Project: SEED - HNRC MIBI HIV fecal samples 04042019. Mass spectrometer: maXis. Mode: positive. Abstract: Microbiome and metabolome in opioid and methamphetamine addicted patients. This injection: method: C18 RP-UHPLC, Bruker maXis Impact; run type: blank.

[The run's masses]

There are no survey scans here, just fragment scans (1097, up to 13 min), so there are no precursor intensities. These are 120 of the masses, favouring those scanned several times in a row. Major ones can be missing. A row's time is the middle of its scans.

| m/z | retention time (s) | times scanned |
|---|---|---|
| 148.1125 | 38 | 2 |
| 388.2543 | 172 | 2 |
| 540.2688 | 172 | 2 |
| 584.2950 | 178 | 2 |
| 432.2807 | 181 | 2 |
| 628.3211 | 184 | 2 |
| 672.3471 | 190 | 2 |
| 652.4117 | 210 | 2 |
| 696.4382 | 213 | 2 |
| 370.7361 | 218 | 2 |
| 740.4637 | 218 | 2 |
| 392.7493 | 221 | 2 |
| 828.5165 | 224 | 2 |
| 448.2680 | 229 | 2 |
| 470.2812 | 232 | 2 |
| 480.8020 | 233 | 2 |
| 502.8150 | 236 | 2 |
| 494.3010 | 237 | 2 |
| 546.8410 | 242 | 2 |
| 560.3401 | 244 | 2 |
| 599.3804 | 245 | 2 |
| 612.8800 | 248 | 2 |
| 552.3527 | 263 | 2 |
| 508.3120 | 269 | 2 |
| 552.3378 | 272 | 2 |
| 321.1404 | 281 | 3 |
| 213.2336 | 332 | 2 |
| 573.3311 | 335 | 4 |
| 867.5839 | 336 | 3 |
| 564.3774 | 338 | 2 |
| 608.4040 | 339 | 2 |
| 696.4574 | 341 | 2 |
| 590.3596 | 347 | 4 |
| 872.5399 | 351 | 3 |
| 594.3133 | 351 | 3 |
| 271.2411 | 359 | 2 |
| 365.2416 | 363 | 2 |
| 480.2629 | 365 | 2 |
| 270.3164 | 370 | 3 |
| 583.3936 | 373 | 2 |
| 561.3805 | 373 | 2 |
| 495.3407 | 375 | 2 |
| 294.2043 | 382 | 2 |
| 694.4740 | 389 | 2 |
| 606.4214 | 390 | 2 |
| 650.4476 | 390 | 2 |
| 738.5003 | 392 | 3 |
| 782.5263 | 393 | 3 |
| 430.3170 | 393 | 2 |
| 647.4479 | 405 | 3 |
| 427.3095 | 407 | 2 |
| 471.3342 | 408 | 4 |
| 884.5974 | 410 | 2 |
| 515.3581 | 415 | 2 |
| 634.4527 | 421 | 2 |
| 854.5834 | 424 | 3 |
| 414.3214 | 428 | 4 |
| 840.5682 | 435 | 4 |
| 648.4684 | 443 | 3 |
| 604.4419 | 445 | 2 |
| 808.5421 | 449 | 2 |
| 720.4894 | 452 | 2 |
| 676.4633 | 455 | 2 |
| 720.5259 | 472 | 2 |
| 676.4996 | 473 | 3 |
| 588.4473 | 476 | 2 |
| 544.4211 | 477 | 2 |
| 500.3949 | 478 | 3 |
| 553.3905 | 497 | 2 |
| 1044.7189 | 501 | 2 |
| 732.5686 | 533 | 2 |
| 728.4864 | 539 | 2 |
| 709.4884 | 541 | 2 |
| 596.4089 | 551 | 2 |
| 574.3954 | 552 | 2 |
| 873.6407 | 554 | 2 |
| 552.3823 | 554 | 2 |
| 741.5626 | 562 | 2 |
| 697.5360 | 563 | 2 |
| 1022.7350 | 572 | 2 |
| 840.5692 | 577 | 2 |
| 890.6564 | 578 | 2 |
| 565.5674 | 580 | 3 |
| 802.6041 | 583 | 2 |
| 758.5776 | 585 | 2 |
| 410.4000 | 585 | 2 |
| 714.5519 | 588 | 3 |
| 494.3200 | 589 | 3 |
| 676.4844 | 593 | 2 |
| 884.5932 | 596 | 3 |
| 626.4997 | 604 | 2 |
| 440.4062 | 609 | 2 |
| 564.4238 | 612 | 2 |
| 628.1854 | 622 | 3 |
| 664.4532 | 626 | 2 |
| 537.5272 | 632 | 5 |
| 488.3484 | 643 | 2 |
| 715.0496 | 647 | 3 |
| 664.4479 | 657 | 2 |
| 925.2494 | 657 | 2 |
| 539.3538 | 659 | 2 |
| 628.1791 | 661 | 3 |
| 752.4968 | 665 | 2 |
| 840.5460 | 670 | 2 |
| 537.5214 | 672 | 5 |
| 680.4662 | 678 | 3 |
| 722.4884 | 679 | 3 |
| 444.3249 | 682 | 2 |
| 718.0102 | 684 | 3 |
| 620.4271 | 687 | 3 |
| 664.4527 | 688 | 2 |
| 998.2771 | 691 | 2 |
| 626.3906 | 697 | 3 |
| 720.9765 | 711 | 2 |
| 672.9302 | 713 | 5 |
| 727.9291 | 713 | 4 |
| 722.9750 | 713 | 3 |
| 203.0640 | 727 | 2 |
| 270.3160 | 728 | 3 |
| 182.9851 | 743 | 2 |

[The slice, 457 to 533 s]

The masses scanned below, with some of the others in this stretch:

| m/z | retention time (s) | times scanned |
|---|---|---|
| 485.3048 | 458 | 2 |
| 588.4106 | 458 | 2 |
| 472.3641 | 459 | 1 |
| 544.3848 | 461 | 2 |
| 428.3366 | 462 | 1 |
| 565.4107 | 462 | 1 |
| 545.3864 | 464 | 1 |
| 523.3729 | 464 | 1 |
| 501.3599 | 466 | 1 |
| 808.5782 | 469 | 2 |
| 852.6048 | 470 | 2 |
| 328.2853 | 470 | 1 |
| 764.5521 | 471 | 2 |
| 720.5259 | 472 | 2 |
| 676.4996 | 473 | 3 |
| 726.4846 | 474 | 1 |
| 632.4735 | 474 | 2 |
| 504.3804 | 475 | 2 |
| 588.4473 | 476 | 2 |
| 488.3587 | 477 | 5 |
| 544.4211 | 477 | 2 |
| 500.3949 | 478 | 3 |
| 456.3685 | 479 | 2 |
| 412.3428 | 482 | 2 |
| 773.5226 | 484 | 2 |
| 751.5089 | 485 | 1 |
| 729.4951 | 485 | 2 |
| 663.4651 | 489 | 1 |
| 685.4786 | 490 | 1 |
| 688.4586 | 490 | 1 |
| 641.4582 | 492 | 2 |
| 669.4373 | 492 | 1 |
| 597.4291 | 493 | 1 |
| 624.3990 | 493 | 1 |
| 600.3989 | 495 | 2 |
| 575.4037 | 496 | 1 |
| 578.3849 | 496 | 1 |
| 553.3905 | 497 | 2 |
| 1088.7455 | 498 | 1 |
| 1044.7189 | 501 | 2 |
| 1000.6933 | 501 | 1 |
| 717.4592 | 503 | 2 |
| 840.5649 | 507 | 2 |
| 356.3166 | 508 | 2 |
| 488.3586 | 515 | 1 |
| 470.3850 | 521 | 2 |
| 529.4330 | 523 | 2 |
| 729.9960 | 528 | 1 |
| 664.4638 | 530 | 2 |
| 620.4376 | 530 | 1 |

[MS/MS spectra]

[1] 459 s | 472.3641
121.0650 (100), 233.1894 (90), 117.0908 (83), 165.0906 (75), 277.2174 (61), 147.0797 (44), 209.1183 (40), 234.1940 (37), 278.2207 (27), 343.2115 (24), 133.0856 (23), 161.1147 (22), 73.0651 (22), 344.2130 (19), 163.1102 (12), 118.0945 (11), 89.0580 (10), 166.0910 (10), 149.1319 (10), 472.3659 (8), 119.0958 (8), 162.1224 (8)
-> Tentatively CCOCCOCCOCCOCCOCCOc1ccc(C(C)(C)CC(C)(C)C)cc1 or a related isomer (C26H46O6, [M+NH4]+). Confidence 0.52.
Assigned peaks:
472.3659 = C26H50NO6+ (precursor)
343.2115 = C18H31O6+ (loss of C8H19N)
233.1894 = C16H25O+
209.1183 = C12H17O3+
149.1319 = C11H17+
121.0650 = C8H9O+
117.0908 = C6H13O2+
73.0651 = C4H9O+
Chance of each structure for C26H46O6 [M+NH4]+:
CCOCCOCCOCCOCCOCCOc1ccc(C(C)(C)CC(C)(C)C)cc1 (0.36)
CCCCCCCCc1ccc(OCCOCCOCCOCCOCCOCC)cc1 (0.08)
other (0.56)

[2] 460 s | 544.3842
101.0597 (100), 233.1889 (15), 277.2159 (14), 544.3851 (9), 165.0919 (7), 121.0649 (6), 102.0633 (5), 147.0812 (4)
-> Ion C29H54NO8+, likely [M+NH4]+ of C29H50O8; structure open. Confidence 0.93.
Assigned peaks:
544.3851 = C29H54NO8+ (precursor)
277.2159 = C18H29O2+
121.0649 = C8H9O+
101.0597 = C5H9O2+

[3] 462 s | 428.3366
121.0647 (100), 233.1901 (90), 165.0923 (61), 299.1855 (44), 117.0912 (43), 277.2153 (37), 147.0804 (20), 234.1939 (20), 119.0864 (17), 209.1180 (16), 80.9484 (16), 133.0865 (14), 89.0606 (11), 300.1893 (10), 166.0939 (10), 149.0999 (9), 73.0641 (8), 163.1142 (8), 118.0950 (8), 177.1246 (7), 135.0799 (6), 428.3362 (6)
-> Ion C24H46NO5+, likely [M+NH4]+ of C24H42O5; structure open. Confidence 0.96.
Assigned peaks:
428.3362 = C24H46NO5+ (precursor)
299.1855 = C16H27O5+ (loss of C8H19N)
233.1901 = C16H25O+
209.1180 = C12H17O3+
135.0799 = C9H11O+
121.0647 = C8H9O+
119.0864 = C9H11+
117.0912 = C6H13O2+
73.0641 = C4H9O+
Chance of each structure for C24H42O5 [M+NH4]+:
CCOCCOCCOCCOCCOc1ccc(C(C)(C)CC(C)(C)C)cc1 (0.43)
CCCCCCCCc1ccc(OCCOCCOCCOCCOCC)cc1 (0.06)
other (0.51)

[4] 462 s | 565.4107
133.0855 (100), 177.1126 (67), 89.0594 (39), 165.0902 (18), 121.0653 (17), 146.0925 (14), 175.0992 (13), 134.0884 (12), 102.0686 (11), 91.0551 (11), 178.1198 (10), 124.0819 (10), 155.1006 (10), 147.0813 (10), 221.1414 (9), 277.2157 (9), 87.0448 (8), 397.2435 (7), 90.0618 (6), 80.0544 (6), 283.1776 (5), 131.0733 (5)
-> Best ion formula, uncertain: C33H57O7+. Confidence 0.60.
Assigned peaks:
277.2157 = C18H29O2+
121.0653 = C8H9O+
91.0551 = C7H7+
87.0448 = C4H7O2+

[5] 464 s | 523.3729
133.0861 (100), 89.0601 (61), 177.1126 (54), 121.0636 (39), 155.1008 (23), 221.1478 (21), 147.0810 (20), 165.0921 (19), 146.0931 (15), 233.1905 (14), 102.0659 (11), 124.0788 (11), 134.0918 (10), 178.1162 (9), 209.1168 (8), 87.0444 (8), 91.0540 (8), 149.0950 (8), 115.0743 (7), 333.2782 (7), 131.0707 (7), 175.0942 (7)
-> By mass alone: 102.0659 C3H8N3O+, 91.0540 C7H7+, 89.0601 C4H9O2+, 87.0444 C4H7O2+.

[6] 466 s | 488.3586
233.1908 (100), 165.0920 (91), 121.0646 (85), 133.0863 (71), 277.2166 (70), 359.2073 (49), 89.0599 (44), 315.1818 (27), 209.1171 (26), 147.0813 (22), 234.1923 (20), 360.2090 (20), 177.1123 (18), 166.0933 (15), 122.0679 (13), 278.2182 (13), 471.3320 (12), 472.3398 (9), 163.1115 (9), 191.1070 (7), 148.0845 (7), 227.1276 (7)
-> Tentatively CC(C)(C)CC(C)(C)c1ccc(OCCOCCOCCOCCOCCOCCO)cc1 or a related isomer (C26H46O7, [M+NH4]+). Confidence 0.52.
Assigned peaks:
471.3320 = C26H47O7+ (loss of NH3)
359.2073 = C18H31O7+ (loss of C8H19N)
315.1818 = C16H27O6+ (loss of C10H23NO)
233.1908 = C16H25O+
227.1276 = C12H19O4+
209.1171 = C12H17O3+
191.1070 = C12H15O2+
163.1115 = C11H15O+
121.0646 = C8H9O+
Chance of each structure for C26H46O7 [M+NH4]+:
CC(C)(C)CC(C)(C)c1ccc(OCCOCCOCCOCCOCCOCCO)cc1 (0.41)
other (0.59)

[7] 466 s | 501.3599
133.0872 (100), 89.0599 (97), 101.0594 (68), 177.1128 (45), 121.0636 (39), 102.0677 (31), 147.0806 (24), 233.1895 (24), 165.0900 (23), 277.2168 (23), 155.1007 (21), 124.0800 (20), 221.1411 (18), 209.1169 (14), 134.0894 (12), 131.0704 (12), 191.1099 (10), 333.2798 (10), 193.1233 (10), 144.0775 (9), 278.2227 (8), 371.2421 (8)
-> Best ion formula, uncertain: C27H50NO7+. The selected precursor is its M+1 isotope peak. Confidence 0.67.

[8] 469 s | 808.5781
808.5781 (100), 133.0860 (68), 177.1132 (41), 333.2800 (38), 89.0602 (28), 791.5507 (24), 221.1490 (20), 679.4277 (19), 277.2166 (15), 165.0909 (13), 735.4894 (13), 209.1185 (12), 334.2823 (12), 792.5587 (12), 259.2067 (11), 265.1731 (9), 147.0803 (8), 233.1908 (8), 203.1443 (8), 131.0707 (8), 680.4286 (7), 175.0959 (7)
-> Ion C42H82NO13+, likely [M+NH4]+ of C42H78O13; structure open. Confidence 0.95.
Assigned peaks:
808.5781 = C42H82NO13+ (precursor)
791.5507 = C42H79O13+ (loss of NH3)
735.4894 = C38H71O13+ (loss of C4H11N)
679.4277 = C34H63O13+ (loss of C8H19N)
333.2800 = C22H37O2+
277.2166 = C18H29O2+
259.2067 = C18H27O+
233.1908 = C16H25O+
209.1185 = C12H17O3+
203.1443 = C14H19O+
89.0602 = C4H9O2+

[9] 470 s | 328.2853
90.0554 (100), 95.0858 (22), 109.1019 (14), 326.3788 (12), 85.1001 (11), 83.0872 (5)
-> Putatively Ala-C16:0 (C19H37NO3, [M+H]+): CCCCCCCCCCCCCCCC(=O)NC(C)C(=O)O The spectrum does not place double bonds or branches.
Assigned peaks:
109.1019 = C8H13+
95.0858 = C7H11+
90.0554 = C3H8NO2+

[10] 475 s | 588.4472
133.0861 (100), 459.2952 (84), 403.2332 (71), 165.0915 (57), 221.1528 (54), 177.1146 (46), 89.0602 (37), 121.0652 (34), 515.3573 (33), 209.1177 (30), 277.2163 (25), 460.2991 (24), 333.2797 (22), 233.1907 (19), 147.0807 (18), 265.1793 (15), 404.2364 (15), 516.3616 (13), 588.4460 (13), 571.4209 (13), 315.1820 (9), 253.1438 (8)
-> Ion formula C32H62NO8+; adduct and structure open. Confidence 0.92.
Assigned peaks:
588.4460 = C32H62NO8+ (precursor)
571.4209 = C32H59O8+ (loss of NH3)
515.3573 = C28H51O8+ (loss of C4H11N)
459.2952 = C24H43O8+ (loss of C8H19N)
403.2332 = C20H35O8+ (loss of C12H27N)
315.1820 = C16H27O6+
277.2163 = C18H29O2+
265.1793 = C16H25O3+
253.1438 = C14H21O4+
233.1907 = C16H25O+
209.1177 = C12H17O3+
121.0652 = C8H9O+

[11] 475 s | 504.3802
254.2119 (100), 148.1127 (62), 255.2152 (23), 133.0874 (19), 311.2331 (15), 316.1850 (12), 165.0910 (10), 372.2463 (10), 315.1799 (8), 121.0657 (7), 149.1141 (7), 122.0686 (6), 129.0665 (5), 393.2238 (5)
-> By mass alone: 148.1127 C10H14N+, 121.0657 C8H9O+.

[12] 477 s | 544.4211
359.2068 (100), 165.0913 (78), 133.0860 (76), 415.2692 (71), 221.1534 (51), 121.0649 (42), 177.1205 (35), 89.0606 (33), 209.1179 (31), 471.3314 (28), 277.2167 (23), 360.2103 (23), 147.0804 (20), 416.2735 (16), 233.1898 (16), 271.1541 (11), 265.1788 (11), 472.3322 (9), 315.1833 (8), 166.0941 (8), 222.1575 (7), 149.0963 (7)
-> Ion formula C30H58NO7+; adduct and structure open. Confidence 1.00.
Assigned peaks:
471.3314 = C26H47O7+ (loss of C4H11N)
415.2692 = C22H39O7+ (loss of C8H19N)
359.2068 = C18H31O7+ (loss of C12H27N)
277.2167 = C18H29O2+
271.1541 = C14H23O5+
233.1898 = C16H25O+
209.1179 = C12H17O3+
149.0963 = C10H13O+
121.0649 = C8H9O+

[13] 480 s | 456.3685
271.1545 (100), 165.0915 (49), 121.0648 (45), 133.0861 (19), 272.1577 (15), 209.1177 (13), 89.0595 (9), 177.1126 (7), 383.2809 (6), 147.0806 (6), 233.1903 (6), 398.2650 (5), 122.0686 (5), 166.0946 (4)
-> Ion C26H50NO5+, likely [M+NH4]+ of C26H46O5; structure open. Confidence 0.98.
Assigned peaks:
383.2809 = C22H39O5+ (loss of C4H11N)
271.1545 = C14H23O5+ (loss of C12H27N)
233.1903 = C16H25O+
209.1177 = C12H17O3+
121.0648 = C8H9O+
Chance of each structure for C26H46O5 [M+NH4]+:
CC(C)(C)CC(C)(C)c1ccc(OCCOCCOCCOCCOC(C)(C)C)cc1 (in silico) (0.13)
other (0.87)

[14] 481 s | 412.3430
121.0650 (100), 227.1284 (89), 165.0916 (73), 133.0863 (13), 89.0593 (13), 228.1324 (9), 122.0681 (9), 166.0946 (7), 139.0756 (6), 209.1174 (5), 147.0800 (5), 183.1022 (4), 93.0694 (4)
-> Ion C24H46NO4+, likely [M+NH4]+ of C24H42O4; structure open. Confidence 0.94.
Assigned peaks:
227.1284 = C12H19O4+ (loss of C12H27N)
209.1174 = C12H17O3+
183.1022 = C10H15O3+
139.0756 = C8H11O2+
121.0650 = C8H9O+
93.0694 = C7H9+
Chance of each structure for C24H42O4 [M+NH4]+:
2-[2-(2-dodecoxyethoxy)ethoxy]ethoxybenzene, CCCCCCCCCCCCOCCOCCOCCOc1ccccc1 (0.26)
other (0.74)

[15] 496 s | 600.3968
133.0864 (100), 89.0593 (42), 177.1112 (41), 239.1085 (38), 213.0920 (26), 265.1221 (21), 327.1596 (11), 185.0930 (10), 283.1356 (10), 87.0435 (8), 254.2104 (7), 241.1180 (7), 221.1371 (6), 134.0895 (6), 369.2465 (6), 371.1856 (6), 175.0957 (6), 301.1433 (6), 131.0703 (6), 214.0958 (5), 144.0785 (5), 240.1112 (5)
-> By mass alone: 89.0593 C4H9O2+, 87.0435 C4H7O2+.

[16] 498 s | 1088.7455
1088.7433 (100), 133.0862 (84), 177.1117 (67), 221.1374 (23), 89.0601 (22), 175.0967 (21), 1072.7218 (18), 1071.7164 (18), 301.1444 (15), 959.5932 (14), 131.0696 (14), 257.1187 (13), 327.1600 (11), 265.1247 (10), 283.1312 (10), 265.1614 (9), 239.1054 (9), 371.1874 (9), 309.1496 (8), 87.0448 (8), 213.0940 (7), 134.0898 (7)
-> Precursor loses NH3 to 1071.7164. By mass alone: 89.0601 C4H9O2+, 87.0448 C4H7O2+.

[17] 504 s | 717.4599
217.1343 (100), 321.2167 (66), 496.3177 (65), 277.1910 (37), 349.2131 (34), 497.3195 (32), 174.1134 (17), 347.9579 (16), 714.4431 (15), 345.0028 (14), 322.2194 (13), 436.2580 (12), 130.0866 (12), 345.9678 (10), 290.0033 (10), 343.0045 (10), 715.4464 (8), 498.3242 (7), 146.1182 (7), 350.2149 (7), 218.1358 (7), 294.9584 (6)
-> By mass alone: 174.1134 C8H16NO3+, 146.1182 C7H16NO2+.

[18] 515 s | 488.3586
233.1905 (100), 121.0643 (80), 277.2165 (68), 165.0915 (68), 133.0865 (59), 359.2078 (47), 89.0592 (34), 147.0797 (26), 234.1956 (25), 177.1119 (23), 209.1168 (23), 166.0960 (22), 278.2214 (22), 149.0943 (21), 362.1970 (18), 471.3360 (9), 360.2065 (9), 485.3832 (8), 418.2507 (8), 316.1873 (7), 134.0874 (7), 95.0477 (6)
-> Tentatively CC(C)(C)CC(C)(C)c1ccc(OCCOCCOCCOCCOCCOCCO)cc1 or a related isomer (C26H46O7, [M+NH4]+). Confidence 0.52. Class: Benzene and substituted derivatives.
Assigned peaks:
359.2078 = C18H31O7+ (loss of C8H19N)
233.1905 = C16H25O+
209.1168 = C12H17O3+
121.0643 = C8H9O+
Chance of each structure for C26H46O7 [M+NH4]+:
CC(C)(C)CC(C)(C)c1ccc(OCCOCCOCCOCCOCCOCCO)cc1 (0.40)
other (0.60)

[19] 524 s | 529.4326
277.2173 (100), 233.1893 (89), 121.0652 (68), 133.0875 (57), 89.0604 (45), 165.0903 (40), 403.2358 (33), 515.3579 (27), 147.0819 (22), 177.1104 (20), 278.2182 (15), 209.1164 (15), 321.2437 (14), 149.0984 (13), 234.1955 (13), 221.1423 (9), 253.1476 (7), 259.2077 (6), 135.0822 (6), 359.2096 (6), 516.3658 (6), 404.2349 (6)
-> By mass alone: 121.0652 C8H9O+, 89.0604 C4H9O2+.

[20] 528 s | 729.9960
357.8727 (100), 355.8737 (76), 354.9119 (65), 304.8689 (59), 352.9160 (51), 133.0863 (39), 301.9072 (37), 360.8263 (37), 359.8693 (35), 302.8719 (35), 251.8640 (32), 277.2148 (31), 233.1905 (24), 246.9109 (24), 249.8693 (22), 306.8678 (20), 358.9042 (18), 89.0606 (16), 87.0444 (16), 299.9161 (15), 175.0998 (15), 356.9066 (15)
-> By mass alone: 89.0606 C4H9O2+, 87.0444 C4H7O2+.

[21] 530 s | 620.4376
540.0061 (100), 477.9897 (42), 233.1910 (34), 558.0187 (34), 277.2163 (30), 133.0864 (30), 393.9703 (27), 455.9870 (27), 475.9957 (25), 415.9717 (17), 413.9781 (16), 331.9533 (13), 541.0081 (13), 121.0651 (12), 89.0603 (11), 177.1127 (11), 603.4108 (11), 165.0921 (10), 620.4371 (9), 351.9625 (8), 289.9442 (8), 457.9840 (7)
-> Precursor loses NH3 to 603.4108. By mass alone: 121.0651 C8H9O+, 89.0603 C4H9O2+.

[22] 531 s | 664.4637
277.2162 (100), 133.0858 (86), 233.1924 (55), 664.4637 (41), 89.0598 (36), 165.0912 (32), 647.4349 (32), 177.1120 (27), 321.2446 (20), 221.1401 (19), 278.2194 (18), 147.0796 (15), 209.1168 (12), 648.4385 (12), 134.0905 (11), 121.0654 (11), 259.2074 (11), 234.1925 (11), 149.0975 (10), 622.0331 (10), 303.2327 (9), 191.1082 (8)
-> Ion C34H66NO11+, likely [M+NH4]+ of C34H62O11; structure open. Confidence 0.94.
Assigned peaks:
664.4637 = C34H66NO11+ (precursor)
647.4349 = C34H63O11+ (loss of NH3)
321.2446 = C20H33O3+
303.2327 = C20H31O2+
277.2162 = C18H29O2+
259.2074 = C18H27O+
209.1168 = C12H17O3+
121.0654 = C8H9O+
89.0598 = C4H9O2+
Chance of each structure for C34H62O11 [M+NH4]+:
Oxtoxynol-10, CC(C)(C)CC(C)(C)c1ccc(OCCOCCOCCOCCOCCOCCOCCOCCOCCOCCO)cc1 (0.47)
CCCCCCCCc1ccc(OCCOCCOCCOCCOCCOCCOCCOCCOCCOCCO)cc1 (0.09)
CCCCCC(C)(C)c1ccc(OCCOCCOCCOCCOCCOCCOCCOCCOCCOCCO)cc1 (0.03)
other (0.41)

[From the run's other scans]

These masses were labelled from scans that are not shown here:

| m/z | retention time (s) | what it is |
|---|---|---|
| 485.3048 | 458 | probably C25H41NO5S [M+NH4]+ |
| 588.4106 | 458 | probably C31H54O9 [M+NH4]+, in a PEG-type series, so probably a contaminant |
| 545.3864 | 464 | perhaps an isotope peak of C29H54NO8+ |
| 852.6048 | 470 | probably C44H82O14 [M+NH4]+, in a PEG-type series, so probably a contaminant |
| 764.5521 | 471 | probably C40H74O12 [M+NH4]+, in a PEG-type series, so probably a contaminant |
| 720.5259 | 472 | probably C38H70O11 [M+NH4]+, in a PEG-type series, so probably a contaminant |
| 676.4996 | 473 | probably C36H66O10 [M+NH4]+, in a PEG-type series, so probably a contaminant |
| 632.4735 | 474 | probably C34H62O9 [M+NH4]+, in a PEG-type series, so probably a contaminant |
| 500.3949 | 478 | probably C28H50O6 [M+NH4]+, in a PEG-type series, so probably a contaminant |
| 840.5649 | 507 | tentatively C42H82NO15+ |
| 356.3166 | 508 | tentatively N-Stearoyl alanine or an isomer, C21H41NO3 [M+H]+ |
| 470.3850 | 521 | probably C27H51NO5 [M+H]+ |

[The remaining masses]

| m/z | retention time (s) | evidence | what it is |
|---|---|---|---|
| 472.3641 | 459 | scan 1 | tentatively CCOCCOCCOCCOCCOCCOc1ccc(C(C)(C)CC(C)(C)C)cc1 or an isomer, C26H46O6 [M+NH4]+, usually a lab contaminant |
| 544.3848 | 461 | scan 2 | probably C29H50O8 [M+NH4]+, in a PEG-type series, so probably a contaminant |
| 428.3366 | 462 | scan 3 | probably C24H42O5 [M+NH4]+, in a PEG-type series, so probably a contaminant |
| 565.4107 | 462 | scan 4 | tentatively C33H57O7+ |
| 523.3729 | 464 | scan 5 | unassigned |
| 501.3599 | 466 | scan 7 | perhaps an isotope peak of C27H50NO7+ |
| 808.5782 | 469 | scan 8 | probably C42H78O13 [M+NH4]+, in a PEG-type series, so probably a contaminant |
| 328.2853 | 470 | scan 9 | putatively Ala-C16:0 or an isomer, C19H37NO3 [M+H]+ |
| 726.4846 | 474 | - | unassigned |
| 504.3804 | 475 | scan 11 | unassigned |
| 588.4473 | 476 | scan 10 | C32H62NO8+, in a PEG-type series, so probably a contaminant |
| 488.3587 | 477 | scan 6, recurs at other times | tentatively CC(C)(C)CC(C)(C)c1ccc(OCCOCCOCCOCCOCCOCCO)cc1 or an isomer, C26H46O7 [M+NH4]+, usually a lab contaminant (perhaps background, or a peak's tail) |
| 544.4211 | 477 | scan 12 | C30H58NO7+, in a PEG-type series, so probably a contaminant |
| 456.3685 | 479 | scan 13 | probably C26H46O5 [M+NH4]+, in a PEG-type series, so probably a contaminant |
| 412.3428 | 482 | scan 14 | probably C24H42O4 [M+NH4]+, in a PEG-type series, so probably a contaminant |
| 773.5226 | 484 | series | likely a PEG-type polymer or detergent, in a series 44.026 Da apart in neutral mass |
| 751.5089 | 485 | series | likely a PEG-type polymer or detergent, in a series 44.026 Da apart in neutral mass |
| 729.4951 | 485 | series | likely a PEG-type polymer or detergent, in a series 44.026 Da apart in neutral mass |
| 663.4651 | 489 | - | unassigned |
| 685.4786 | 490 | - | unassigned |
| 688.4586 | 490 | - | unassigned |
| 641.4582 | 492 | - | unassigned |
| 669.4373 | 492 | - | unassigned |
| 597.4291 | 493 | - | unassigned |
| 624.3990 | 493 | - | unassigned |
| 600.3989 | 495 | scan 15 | unassigned |
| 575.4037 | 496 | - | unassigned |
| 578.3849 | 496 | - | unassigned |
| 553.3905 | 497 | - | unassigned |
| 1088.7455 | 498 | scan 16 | unassigned |
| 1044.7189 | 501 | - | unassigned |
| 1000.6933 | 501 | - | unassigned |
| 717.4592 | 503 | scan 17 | unassigned |
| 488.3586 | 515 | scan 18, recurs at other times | tentatively CC(C)(C)CC(C)(C)c1ccc(OCCOCCOCCOCCOCCOCCO)cc1 or an isomer, C26H46O7 [M+NH4]+, usually a lab contaminant (perhaps background, or a peak's tail) |
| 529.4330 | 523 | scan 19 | unassigned |
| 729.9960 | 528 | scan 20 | unassigned |
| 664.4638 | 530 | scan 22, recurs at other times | probably C34H62O11 [M+NH4]+ (perhaps background, or a peak's tail) |
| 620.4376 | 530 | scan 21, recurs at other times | unassigned (perhaps background, or a peak's tail) |